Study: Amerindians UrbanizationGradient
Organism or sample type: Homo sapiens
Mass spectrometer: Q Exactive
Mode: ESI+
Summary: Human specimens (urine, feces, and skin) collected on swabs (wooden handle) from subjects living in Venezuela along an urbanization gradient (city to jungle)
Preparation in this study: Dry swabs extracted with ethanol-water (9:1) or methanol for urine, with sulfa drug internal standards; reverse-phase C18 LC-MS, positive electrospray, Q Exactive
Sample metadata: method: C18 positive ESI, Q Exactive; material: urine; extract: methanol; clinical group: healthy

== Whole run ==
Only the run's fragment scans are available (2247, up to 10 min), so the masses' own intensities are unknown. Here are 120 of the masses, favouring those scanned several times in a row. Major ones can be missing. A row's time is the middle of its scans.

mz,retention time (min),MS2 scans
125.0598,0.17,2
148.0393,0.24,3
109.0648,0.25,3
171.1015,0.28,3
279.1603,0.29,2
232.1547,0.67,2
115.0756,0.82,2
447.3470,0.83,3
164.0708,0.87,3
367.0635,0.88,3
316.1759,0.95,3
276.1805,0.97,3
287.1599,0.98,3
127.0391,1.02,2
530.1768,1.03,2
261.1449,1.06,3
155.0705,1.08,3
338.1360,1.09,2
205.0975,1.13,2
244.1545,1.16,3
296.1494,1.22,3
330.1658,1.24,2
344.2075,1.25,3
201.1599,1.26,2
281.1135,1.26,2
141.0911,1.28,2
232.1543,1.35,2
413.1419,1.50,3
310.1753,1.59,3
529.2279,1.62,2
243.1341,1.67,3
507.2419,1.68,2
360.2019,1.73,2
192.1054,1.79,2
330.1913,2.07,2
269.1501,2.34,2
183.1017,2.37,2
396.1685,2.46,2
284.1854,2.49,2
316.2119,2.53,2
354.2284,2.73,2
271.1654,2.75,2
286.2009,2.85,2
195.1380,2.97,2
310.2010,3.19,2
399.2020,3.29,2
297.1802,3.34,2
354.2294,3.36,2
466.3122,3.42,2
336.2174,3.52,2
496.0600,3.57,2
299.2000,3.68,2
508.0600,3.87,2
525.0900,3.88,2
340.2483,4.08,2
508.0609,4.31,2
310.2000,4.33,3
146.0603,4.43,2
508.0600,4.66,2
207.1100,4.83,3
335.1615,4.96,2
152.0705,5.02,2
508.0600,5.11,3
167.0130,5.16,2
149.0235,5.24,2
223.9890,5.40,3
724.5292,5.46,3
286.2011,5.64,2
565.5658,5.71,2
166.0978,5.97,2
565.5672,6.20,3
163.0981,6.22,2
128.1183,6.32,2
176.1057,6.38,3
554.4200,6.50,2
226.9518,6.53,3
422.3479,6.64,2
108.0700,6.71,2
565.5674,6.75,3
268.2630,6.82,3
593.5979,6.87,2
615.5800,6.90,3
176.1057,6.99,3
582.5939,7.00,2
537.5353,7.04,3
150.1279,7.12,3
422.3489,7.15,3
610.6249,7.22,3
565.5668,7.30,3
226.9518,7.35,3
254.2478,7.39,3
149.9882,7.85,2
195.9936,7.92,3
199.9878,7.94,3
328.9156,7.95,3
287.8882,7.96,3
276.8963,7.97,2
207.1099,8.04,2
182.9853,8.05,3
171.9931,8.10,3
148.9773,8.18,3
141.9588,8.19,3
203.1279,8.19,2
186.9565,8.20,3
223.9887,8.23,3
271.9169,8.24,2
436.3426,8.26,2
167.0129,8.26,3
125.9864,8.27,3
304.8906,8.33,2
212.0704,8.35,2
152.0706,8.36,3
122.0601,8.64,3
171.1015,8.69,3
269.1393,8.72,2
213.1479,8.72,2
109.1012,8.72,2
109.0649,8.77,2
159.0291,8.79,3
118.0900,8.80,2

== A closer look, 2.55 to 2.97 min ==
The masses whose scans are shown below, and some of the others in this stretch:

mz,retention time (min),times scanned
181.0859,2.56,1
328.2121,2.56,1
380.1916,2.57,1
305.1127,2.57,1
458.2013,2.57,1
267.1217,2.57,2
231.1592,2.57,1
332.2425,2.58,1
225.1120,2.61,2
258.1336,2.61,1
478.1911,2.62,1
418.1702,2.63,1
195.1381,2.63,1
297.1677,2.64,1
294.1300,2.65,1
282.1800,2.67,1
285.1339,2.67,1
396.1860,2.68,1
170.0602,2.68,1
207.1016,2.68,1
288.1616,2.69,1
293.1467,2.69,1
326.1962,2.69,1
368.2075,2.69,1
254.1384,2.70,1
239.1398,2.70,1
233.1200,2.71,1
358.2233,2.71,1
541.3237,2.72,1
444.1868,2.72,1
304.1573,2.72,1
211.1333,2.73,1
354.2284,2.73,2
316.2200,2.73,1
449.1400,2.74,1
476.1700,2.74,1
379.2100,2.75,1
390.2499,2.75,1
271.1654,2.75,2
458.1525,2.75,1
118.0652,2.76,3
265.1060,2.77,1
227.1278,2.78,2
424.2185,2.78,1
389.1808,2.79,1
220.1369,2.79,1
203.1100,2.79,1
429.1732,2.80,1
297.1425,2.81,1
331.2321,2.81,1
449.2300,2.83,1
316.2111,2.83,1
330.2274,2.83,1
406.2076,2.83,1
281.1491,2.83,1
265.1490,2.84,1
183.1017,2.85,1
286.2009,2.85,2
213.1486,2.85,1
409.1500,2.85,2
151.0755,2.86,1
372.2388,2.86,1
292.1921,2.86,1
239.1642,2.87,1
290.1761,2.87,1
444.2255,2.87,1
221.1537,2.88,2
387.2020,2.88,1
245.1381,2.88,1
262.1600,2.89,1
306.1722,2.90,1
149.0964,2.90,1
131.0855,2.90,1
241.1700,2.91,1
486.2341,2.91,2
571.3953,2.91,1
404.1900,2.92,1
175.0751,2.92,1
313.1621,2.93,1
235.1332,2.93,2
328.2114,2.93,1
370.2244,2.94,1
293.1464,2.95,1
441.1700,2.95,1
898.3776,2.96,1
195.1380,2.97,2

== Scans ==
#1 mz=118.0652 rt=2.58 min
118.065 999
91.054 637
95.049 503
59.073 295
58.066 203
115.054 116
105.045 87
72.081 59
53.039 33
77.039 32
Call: The ion is C8H8N+.

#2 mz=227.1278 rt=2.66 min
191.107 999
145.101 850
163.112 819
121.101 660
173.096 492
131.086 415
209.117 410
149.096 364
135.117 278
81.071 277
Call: Losses from the precursor: H2O to 209.117, 2 H2O to 191.107, 3 H2O to 173.096, CH2O2 + H2O to 163.112. Small ions: 163.112 C11H15O+, 149.096 C10H13O+, 135.117 C10H15+, 121.101 C9H13+.

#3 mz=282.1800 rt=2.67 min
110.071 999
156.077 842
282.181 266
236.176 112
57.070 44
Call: C14H23N3O3, [M+H]+, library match (level 2). SMILES CCCCCCCC(=O)NC(Cc1c[nH]cn1)C(=O)O Could also be His-C8:0 (CCCCCCCC(=O)NC(Cc1ncc[nH]1)C(=O)O).
Peak assignments: 110.071 = C5H8N3+; 156.077 = C6H10N3O2+; 236.176 = C13H22N3O+ (loss of CH2O2); 282.181 = precursor

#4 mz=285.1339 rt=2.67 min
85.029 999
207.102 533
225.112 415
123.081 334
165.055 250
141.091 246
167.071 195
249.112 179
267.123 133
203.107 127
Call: The ion is C14H21O6+. Confidence 1.00.
Peak assignments: 85.029 = C4H5O2+; 123.081 = C8H11O+; 141.091 = C8H13O2+; 165.055 = C9H9O3+; 167.071 = C9H11O3+; 203.107 = C13H15O2+; 207.102 = C12H15O3+ (loss of C2H6O3); 225.112 = C12H17O4+ (loss of C2H4O2); 249.112 = C14H17O4+ (loss of 2 H2O); 267.123 = C14H19O5+ (loss of H2O)

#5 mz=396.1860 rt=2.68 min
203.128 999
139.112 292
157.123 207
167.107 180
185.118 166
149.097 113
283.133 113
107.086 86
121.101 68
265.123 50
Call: Ion C16H30NO10+, likely [M+NH4]+ of C16H26O10; structure open. Confidence 0.92.
Peak assignments: 107.086 = C8H11+; 121.101 = C9H13+; 139.112 = C9H15O+; 149.097 = C10H13O+; 157.123 = C9H17O2+; 167.107 = C10H15O2+; 185.118 = C10H17O3+; 203.128 = C10H19O4+

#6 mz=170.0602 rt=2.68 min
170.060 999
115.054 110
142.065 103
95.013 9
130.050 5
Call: The ion is C11H8NO+. Confidence 1.00.
Peak assignments: 115.054 = C9H7+ (loss of C2HNO); 142.065 = C10H8N+ (loss of CO); 170.060 = precursor

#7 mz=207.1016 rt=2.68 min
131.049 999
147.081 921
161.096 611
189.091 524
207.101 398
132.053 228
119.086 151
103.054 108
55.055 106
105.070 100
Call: The ion is C12H15O3+. Confidence 1.00.
Peak assignments: 55.055 = C4H7+; 103.054 = C8H7+; 105.070 = C8H9+; 119.086 = C9H11+ (loss of C3H4O3); 131.049 = C9H7O+ (loss of C3H8O2); 147.081 = C10H11O+ (loss of C2H4O2); 161.096 = C11H13O+ (loss of CH2O2); 189.091 = C12H13O2+ (loss of H2O); 207.101 = precursor

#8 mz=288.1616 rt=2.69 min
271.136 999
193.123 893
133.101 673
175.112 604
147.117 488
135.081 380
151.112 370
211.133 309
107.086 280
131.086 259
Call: Small ions: 151.112 C10H15O+, 147.117 C11H15+, 107.086 C8H11+.

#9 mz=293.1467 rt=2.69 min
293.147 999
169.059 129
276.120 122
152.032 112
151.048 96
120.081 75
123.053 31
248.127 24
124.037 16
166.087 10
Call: Tentatively the lipid FA 8:1 amide of glutamine (C13H22N2O4, [M+Na]+). Confidence 0.56.
Peak assignments: 120.081 = C8H10N+; 123.053 = C4H8N2NaO+; 124.037 = C4H7NNaO2+; 151.048 = C5H8N2NaO2+; 152.032 = C5H7NNaO3+; 166.087 = C9H12NO2+; 169.059 = C5H10N2NaO3+; 248.127 = C12H19NNaO3+ (loss of CH3NO); 276.120 = C13H19NNaO4+ (loss of NH3); 293.147 = precursor

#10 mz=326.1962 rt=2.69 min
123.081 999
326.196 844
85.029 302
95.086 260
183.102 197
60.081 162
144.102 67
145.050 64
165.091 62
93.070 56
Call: Tentatively the lipid CAR 10:3;O (C17H27NO5, [M+H]+). Confidence 0.58.
Peak assignments: 60.081 = C3H10N+; 85.029 = C4H5O2+; 93.070 = C7H9+; 95.086 = C7H11+; 123.081 = C8H11O+; 144.102 = C7H14NO2+; 145.050 = C6H9O4+; 165.091 = C10H13O2+; 183.102 = C10H15O3+; 326.196 = precursor

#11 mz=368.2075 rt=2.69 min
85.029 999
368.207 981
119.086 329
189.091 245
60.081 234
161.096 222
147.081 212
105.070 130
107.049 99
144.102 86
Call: Tentatively the lipid CAR 12:4;O2 (C19H29NO6, [M+H]+). Confidence 0.51.
Peak assignments: 60.081 = C3H10N+; 85.029 = C4H5O2+; 105.070 = C8H9+; 107.049 = C7H7O+; 119.086 = C9H11+; 144.102 = C7H14NO2+; 147.081 = C10H11O+; 161.096 = C11H13O+; 189.091 = C12H13O2+; 368.207 = precursor

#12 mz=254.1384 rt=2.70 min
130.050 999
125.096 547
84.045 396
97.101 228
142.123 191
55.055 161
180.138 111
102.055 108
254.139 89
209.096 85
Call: The ion is C13H20NO4+. Confidence 0.99.
Peak assignments: 55.055 = C4H7+; 84.045 = C4H6NO+; 97.101 = C7H13+; 102.055 = C4H8NO2+; 125.096 = C8H13O+; 130.050 = C5H8NO3+; 142.123 = C8H16NO+; 180.138 = C11H18NO+ (loss of C2H2O3); 254.139 = precursor

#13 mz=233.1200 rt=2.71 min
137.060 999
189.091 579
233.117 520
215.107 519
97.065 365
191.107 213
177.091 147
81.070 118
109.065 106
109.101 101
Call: Ion C14H17O3+, likely [M+H]+ of C14H16O3; structure open. Confidence 0.74.
Peak assignments: 81.070 = C6H9+; 97.065 = C6H9O+; 109.065 = C7H9O+; 109.101 = C8H13+; 137.060 = C8H9O2+ (loss of C6H8O); 177.091 = C11H13O2+ (loss of C3H4O); 189.091 = C12H13O2+ (loss of C2H4O); 191.107 = C12H15O2+ (loss of C2H2O); 215.107 = C14H15O2+ (loss of H2O); 233.117 = precursor

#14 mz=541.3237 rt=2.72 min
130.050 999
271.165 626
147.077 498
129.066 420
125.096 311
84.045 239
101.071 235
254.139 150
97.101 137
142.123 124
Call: Appears at about the same time as scan 9, and together they fit one molecule, C13H22N2O4, as [M+Na]+ there and [2M+H]+ here. The ion is then C26H45N4O8+.
Peak assignments: 84.045 = C4H6NO+; 97.101 = C7H13+; 101.071 = C4H9N2O+; 125.096 = C8H13O+; 129.066 = C5H9N2O2+; 130.050 = C5H8NO3+; 142.123 = C8H16NO+; 147.077 = C5H11N2O3+; 254.139 = C13H20NO4+; 271.165 = C13H23N2O4+

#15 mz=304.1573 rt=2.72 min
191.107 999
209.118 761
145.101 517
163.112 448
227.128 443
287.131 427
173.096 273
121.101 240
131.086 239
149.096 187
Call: Best ion formula, uncertain: C14H26NO4S+. A better scan would help confirm this. Confidence 0.86.
Peak assignments: 121.101 = C9H13+; 131.086 = C10H11+; 145.101 = C11H13+; 149.096 = C10H13O+; 163.112 = C11H15O+; 173.096 = C12H13O+; 191.107 = C12H15O2+; 209.118 = C12H17O3+; 227.128 = C12H19O4+ (loss of C2H7NS); 287.131 = C14H23O4S+ (loss of NH3)

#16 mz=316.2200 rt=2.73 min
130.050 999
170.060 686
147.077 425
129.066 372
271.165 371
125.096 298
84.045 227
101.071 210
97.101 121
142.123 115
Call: Small ions: 101.071 C4H9N2O+, 97.101 C7H13+, 84.045 C4H6NO+.

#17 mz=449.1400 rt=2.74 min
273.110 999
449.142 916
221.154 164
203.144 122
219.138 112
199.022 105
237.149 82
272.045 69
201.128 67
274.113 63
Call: Best ion formula, uncertain: C20H26NaO10+. Confidence 0.70.
Peak assignments: 199.022 = C6H8NaO6+; 201.128 = C14H17O+; 203.144 = C14H19O+; 219.138 = C14H19O2+; 221.154 = C14H21O2+; 237.149 = C14H21O3+; 273.110 = C14H18NaO4+; 449.142 = precursor

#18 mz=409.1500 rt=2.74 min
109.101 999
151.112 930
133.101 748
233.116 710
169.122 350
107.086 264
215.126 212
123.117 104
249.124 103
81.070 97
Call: Small ions: 151.112 C10H15O+, 133.101 C10H13+, 123.117 C9H15+, 109.101 C8H13+, 107.086 C8H11+, 81.070 C6H9+.

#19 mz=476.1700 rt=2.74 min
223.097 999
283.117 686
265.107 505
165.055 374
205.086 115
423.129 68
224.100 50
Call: Formula candidates: C19H30N3O9S+, score 0.08.

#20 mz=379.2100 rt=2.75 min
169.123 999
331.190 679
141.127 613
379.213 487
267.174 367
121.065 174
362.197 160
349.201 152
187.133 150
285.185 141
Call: Likely 18-hydroxycortisol, CC12CCC(=O)C=C1CCC1C2C(O)CC2(CO)C1CCC2(O)C(=O)CO or a close isomer (C21H30O6, [M+H]+). Confidence 0.76. Likely class: Steroids and steroid derivatives.
Peak assignments: 121.065 = C8H9O+; 141.127 = C9H17O+; 169.123 = C10H17O2+; 187.133 = C10H19O3+; 267.174 = C19H23O+; 285.185 = C19H25O2+ (loss of C2H6O4); 331.190 = C20H27O4+ (loss of CH4O2); 349.201 = C20H29O5+ (loss of CH2O); 379.213 = precursor
Ranked candidates for C21H30O6 [M+H]+: 18-hydroxycortisol, CC12CCC(=O)C=C1CCC1C2C(O)CC2(CO)C1CCC2(O)C(=O)CO 0.06; CC12CCC(=O)C=C1CCC1C2C(O)CC23COC(O)(CO)C2(O)CCC13 0.04; something else 0.90

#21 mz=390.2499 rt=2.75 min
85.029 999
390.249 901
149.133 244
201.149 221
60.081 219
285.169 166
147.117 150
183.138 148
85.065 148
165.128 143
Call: Best ion formula, uncertain: C19H36NO7+. Confidence 0.51.
Peak assignments: 60.081 = C3H10N+; 85.029 = C4H5O2+; 85.065 = C5H9O+; 147.117 = C11H15+; 149.133 = C11H17+; 165.128 = C11H17O+; 183.138 = C11H19O2+; 201.149 = C11H21O3+; 285.169 = C15H25O5+; 390.249 = precursor

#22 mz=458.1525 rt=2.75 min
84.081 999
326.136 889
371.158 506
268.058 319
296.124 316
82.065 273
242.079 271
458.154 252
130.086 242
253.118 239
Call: Small ions: 130.086 C6H12NO2+, 84.081 C5H10N+, 82.065 C5H8N+.

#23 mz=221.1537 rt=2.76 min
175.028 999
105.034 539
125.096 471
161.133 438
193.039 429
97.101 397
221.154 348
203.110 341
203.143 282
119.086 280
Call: Ion C14H21O2+, likely [M+H]+ of C14H20O2; structure open. Confidence 0.83.
Peak assignments: 97.101 = C7H13+; 105.034 = C7H5O+; 119.086 = C9H11+; 125.096 = C8H13O+ (loss of C6H8O); 161.133 = C12H17+ (loss of C2H4O2); 203.143 = C14H19O+ (loss of H2O); 221.154 = precursor

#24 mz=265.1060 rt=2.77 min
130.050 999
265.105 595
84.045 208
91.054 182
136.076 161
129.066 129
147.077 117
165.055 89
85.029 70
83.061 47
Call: Best ion formula, uncertain: C12H18NaO5+. A better scan would help confirm this. Some main peaks are unassigned, so the spectrum may be mixed.

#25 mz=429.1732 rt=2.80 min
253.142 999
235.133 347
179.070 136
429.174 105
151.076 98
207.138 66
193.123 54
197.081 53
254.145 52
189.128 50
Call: Ion C18H30NaO10+, likely [M+Na]+ of C18H30O10; structure open. A better scan would help confirm this. Confidence 0.84.
Peak assignments: 151.076 = C9H11O2+; 179.070 = C10H11O3+; 189.128 = C13H17O+; 193.123 = C12H17O2+; 197.081 = C10H13O4+; 207.138 = C13H19O2+; 235.133 = C14H19O3+; 253.142 = C12H22NaO4+; 429.174 = precursor

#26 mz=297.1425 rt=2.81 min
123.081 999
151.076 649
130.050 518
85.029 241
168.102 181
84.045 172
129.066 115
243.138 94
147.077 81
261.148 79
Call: Small ions: 147.077 C5H11N2O3+, 130.050 C5H8NO3+, 129.066 C5H9N2O2+, 123.081 C8H11O+, 85.029 C4H5O2+, 84.045 C4H6NO+.

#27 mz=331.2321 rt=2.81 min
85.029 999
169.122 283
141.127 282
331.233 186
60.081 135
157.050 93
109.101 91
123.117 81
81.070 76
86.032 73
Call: Small ions: 123.117 C9H15+, 109.101 C8H13+, 85.029 C4H5O2+, 81.070 C6H9+, 60.081 C3H10N+.

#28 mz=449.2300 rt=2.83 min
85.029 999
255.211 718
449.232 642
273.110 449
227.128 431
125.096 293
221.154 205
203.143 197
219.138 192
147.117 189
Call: Best ion formula, uncertain: C20H37N2O7S+. A better scan would help confirm this. Confidence 0.64.
Peak assignments: 85.029 = C4H5O2+; 125.096 = C8H13O+; 147.117 = C11H15+; 203.143 = C14H19O+; 219.138 = C14H19O2+; 221.154 = C14H21O2+; 227.128 = C12H19O4+; 255.211 = C19H27+; 273.110 = C11H17N2O6+; 449.232 = precursor

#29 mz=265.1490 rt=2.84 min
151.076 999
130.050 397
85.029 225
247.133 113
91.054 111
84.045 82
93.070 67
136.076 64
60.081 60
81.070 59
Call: Small ions: 130.050 C5H8NO3+, 84.045 C4H6NO+, 60.081 C3H10N+.

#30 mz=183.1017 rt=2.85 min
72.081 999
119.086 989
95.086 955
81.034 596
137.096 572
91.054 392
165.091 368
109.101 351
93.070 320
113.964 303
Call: Ion C10H15O3+, likely [M+H]+ of C10H14O3; structure open. Confidence 0.78.
Peak assignments: 81.034 = C5H5O+; 91.054 = C7H7+ (loss of C3H8O3); 93.070 = C7H9+ (loss of C3H6O3); 95.086 = C7H11+ (loss of C3H4O3); 109.101 = C8H13+ (loss of C2H2O3); 119.086 = C9H11+ (loss of CH2O2 + H2O); 137.096 = C9H13O+ (loss of CH2O2); 165.091 = C10H13O2+ (loss of H2O)

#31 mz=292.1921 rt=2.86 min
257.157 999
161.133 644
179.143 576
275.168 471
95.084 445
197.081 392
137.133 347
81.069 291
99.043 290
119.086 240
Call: Small ions: 161.133 C12H17+, 137.133 C10H17+, 119.086 C9H11+.

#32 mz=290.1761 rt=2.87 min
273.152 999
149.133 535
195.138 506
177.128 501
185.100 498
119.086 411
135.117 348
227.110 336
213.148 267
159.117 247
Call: Best ion formula, uncertain: C14H28NO3S+. Confidence 0.70.
Peak assignments: 119.086 = C9H11+; 135.117 = C10H15+; 149.133 = C11H17+; 159.117 = C12H15+; 177.128 = C12H17O+; 185.100 = C10H17OS+; 195.138 = C12H19O2+; 213.148 = C12H21O3+ (loss of C2H7NS); 227.110 = C12H19O2S+; 273.152 = C14H25O3S+ (loss of NH3)

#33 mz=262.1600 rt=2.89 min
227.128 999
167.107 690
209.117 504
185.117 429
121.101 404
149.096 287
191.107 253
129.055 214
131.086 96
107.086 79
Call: Small ions: 131.086 C10H11+.

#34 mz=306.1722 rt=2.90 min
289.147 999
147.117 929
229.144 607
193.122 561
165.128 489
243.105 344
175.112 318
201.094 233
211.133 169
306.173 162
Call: Losses from the precursor: NH3 to 289.147. Formula candidates: C14H28NO4S+, score 0.75. Under C14H28NO4S+: peaks explained: 289.147 C14H25O4S+, 243.105 C12H19O3S+, 229.144 C12H21O4+, 211.133 C12H19O3+, 201.094 C10H17O2S+, 193.122 C12H17O2+, 175.112 C12H15O+, 165.128 C11H17O+, 147.117 C11H15+.

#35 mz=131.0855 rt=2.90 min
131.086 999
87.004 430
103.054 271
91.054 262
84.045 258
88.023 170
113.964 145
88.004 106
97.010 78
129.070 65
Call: Losses from the precursor: C2H4 to 103.054. Small ions: 129.070 C10H9+, 103.054 C8H7+, 91.054 C7H7+.

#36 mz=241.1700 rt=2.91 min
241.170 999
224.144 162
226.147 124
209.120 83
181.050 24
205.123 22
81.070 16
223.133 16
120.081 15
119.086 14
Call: Tentatively 3,3',5,5'-Tetramethylbenzidine, Cc1cc(-c2cc(C)c(N)c(C)c2)cc(C)c1N (C16H20N2, [M+H]+). Confidence 0.56.
Peak assignments: 81.070 = C6H9+; 119.086 = C9H11+; 120.081 = C8H10N+; 209.120 = C15H15N+•; 224.144 = C16H18N+ (loss of NH3); 226.147 = C15H18N2+•; 241.170 = precursor
Ranked candidates for C16H20N2 [M+H]+: 3,3',5,5'-Tetramethylbenzidine, Cc1cc(-c2cc(C)c(N)c(C)c2)cc(C)c1N 0.56; 4-(4-amino-2,5-dimethylphenyl)-2,5-dimethylaniline, Cc1cc(-c2cc(C)c(N)cc2C)c(C)cc1N 0.03; something else 0.41

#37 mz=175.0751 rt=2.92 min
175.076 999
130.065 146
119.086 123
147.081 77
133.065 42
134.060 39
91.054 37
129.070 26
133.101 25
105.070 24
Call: Best ion formula, uncertain: C11H11O2+. Confidence 0.85.
Peak assignments: 91.054 = C7H7+ (loss of C4H4O2); 105.070 = C8H9+ (loss of C3H2O2); 119.086 = C9H11+ (loss of C2O2); 129.070 = C10H9+ (loss of CH2O2); 133.065 = C9H9O+ (loss of C2H2O); 147.081 = C10H11O+ (loss of CO); 175.076 = precursor

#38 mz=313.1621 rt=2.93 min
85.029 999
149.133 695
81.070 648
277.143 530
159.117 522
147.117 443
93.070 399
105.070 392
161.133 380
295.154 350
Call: Best ion formula, uncertain: C14H26NaO6+. This spectrum alone may not be enough to confirm it. Confidence 0.64.
Peak assignments: 81.070 = C6H9+; 85.029 = C4H5O2+; 93.070 = C7H9+; 105.070 = C8H9+; 147.117 = C11H15+; 149.133 = C11H17+; 159.117 = C12H15+; 161.133 = C12H17+

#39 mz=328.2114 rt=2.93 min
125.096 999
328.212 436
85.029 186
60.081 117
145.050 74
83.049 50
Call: Best ion formula, uncertain: C17H30NO5+. Confidence 0.66.
Peak assignments: 60.081 = C3H10N+; 83.049 = C5H7O+; 85.029 = C4H5O2+; 125.096 = C8H13O+; 145.050 = C6H9O4+; 328.212 = precursor

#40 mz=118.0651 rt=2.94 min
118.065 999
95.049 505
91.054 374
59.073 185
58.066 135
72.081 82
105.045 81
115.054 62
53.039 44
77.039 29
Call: The ion is C8H8N+.

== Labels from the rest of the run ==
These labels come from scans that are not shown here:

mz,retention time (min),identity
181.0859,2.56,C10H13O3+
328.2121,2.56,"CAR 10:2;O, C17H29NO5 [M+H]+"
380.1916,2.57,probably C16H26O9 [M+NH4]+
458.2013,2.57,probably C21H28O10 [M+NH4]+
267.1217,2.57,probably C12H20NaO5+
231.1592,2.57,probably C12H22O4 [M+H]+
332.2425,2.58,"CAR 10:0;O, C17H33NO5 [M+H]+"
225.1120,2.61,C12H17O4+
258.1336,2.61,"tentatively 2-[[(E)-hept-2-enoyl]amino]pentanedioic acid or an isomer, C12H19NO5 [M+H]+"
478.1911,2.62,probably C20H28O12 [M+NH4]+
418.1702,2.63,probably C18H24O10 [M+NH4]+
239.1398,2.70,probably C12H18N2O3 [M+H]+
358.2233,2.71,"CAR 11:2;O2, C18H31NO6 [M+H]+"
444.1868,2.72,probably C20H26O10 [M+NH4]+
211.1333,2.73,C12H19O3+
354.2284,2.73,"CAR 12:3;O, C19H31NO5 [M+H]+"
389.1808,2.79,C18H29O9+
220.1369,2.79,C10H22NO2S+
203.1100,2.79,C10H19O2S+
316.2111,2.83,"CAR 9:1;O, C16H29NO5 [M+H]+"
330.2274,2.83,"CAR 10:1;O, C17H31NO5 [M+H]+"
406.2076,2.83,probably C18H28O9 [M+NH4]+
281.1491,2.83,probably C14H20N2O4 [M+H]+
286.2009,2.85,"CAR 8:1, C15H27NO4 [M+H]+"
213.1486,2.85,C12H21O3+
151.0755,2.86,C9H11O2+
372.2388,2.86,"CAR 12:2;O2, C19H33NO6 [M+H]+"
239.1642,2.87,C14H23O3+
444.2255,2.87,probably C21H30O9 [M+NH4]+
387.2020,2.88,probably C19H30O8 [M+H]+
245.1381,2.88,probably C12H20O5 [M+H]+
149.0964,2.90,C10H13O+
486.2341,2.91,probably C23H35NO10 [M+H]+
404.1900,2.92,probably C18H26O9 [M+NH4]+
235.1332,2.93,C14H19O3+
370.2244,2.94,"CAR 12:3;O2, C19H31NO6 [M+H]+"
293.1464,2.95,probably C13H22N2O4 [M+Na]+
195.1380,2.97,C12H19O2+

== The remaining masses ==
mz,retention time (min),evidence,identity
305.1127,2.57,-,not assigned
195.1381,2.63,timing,probably [M+H-2H2O]+ of the molecule that gives 231.1592 (C12H22O4)
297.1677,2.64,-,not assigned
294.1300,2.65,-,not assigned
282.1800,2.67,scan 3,"putatively CCCCCCCC(=O)NC(Cc1c[nH]cn1)C(=O)O or an isomer, C14H23N3O3 [M+H]+"
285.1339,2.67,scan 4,C14H21O6+
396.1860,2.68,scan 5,probably C16H26O10 [M+NH4]+
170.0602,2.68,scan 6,C11H8NO+
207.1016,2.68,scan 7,C12H15O3+
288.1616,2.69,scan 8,not assigned
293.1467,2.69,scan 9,"tentatively FA 8:1 amide of glutamine, C13H22N2O4 [M+Na]+"
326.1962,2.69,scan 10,"tentatively CAR 10:3;O, C17H27NO5 [M+H]+"
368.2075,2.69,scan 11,"tentatively CAR 12:4;O2, C19H29NO6 [M+H]+"
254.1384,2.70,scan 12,C13H20NO4+
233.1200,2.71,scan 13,probably C14H16O3 [M+H]+
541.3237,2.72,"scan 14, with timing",probably [2M+H]+ of the molecule that gives 293.1467 (tentatively FA 8:1 amide of glutamine)
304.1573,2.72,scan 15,tentatively C14H26NO4S+
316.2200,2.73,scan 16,not assigned
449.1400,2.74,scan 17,tentatively C20H26NaO10+
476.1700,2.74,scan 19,not assigned
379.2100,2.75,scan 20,"likely 18-hydroxycortisol or an isomer, C21H30O6 [M+H]+"
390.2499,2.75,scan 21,tentatively C19H36NO7+
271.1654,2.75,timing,probably [M+H]+ of the molecule that gives 293.1467 (tentatively FA 8:1 amide of glutamine)
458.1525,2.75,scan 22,not assigned
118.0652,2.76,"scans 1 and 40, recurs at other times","probably C8H8N+ (perhaps background, or a peak's tail)"
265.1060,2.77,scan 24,tentatively C12H18NaO5+ (the spectrum may be mixed)
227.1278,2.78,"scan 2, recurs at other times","not assigned (perhaps background, or a peak's tail)"
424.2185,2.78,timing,probably [M+NH4]+ of the molecule that gives 429.1732 (C18H30O10)
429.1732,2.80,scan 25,probably C18H30O10 [M+Na]+
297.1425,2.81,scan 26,not assigned
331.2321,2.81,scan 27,not assigned
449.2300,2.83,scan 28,tentatively C20H37N2O7S+
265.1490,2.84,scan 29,not assigned
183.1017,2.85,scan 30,probably C10H14O3 [M+H]+
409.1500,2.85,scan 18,not assigned
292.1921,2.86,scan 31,not assigned
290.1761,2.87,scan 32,tentatively C14H28NO3S+
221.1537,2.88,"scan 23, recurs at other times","probably C14H20O2 [M+H]+ (perhaps background, or a peak's tail)"
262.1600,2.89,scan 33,not assigned
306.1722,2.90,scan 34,not assigned
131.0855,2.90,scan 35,not assigned
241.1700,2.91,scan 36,"tentatively 3,3',5,5'-Tetramethylbenzidine, C16H20N2 [M+H]+"
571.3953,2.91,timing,probably [2M+H]+ of the molecule that gives 286.2009 (CAR 8:1)
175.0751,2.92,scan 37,tentatively C11H11O2+
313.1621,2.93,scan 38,tentatively C14H26NaO6+
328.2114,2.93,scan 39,tentatively C17H30NO5+
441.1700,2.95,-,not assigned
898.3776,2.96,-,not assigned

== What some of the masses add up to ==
- At 2.57 min, 2 masses probably come from one molecule, C12H22O4: 231.1592 [M+H]+ and 195.1381 [M+H-2H2O]+.
- At 2.69 min, 3 masses probably come from one molecule, tentatively FA 8:1 amide of glutamine (C13H22N2O4): 293.1467 [M+Na]+, 271.1654 [M+H]+ and 541.3237 [2M+H]+.
- At 2.80 min, 2 masses probably come from one molecule, C18H30O10: 429.1732 [M+Na]+ and 424.2185 [M+NH4]+.
- At 2.85 min, 2 masses probably come from one molecule, CAR 8:1 (C15H27NO4): 286.2009 [M+H]+ and 571.3953 [2M+H]+.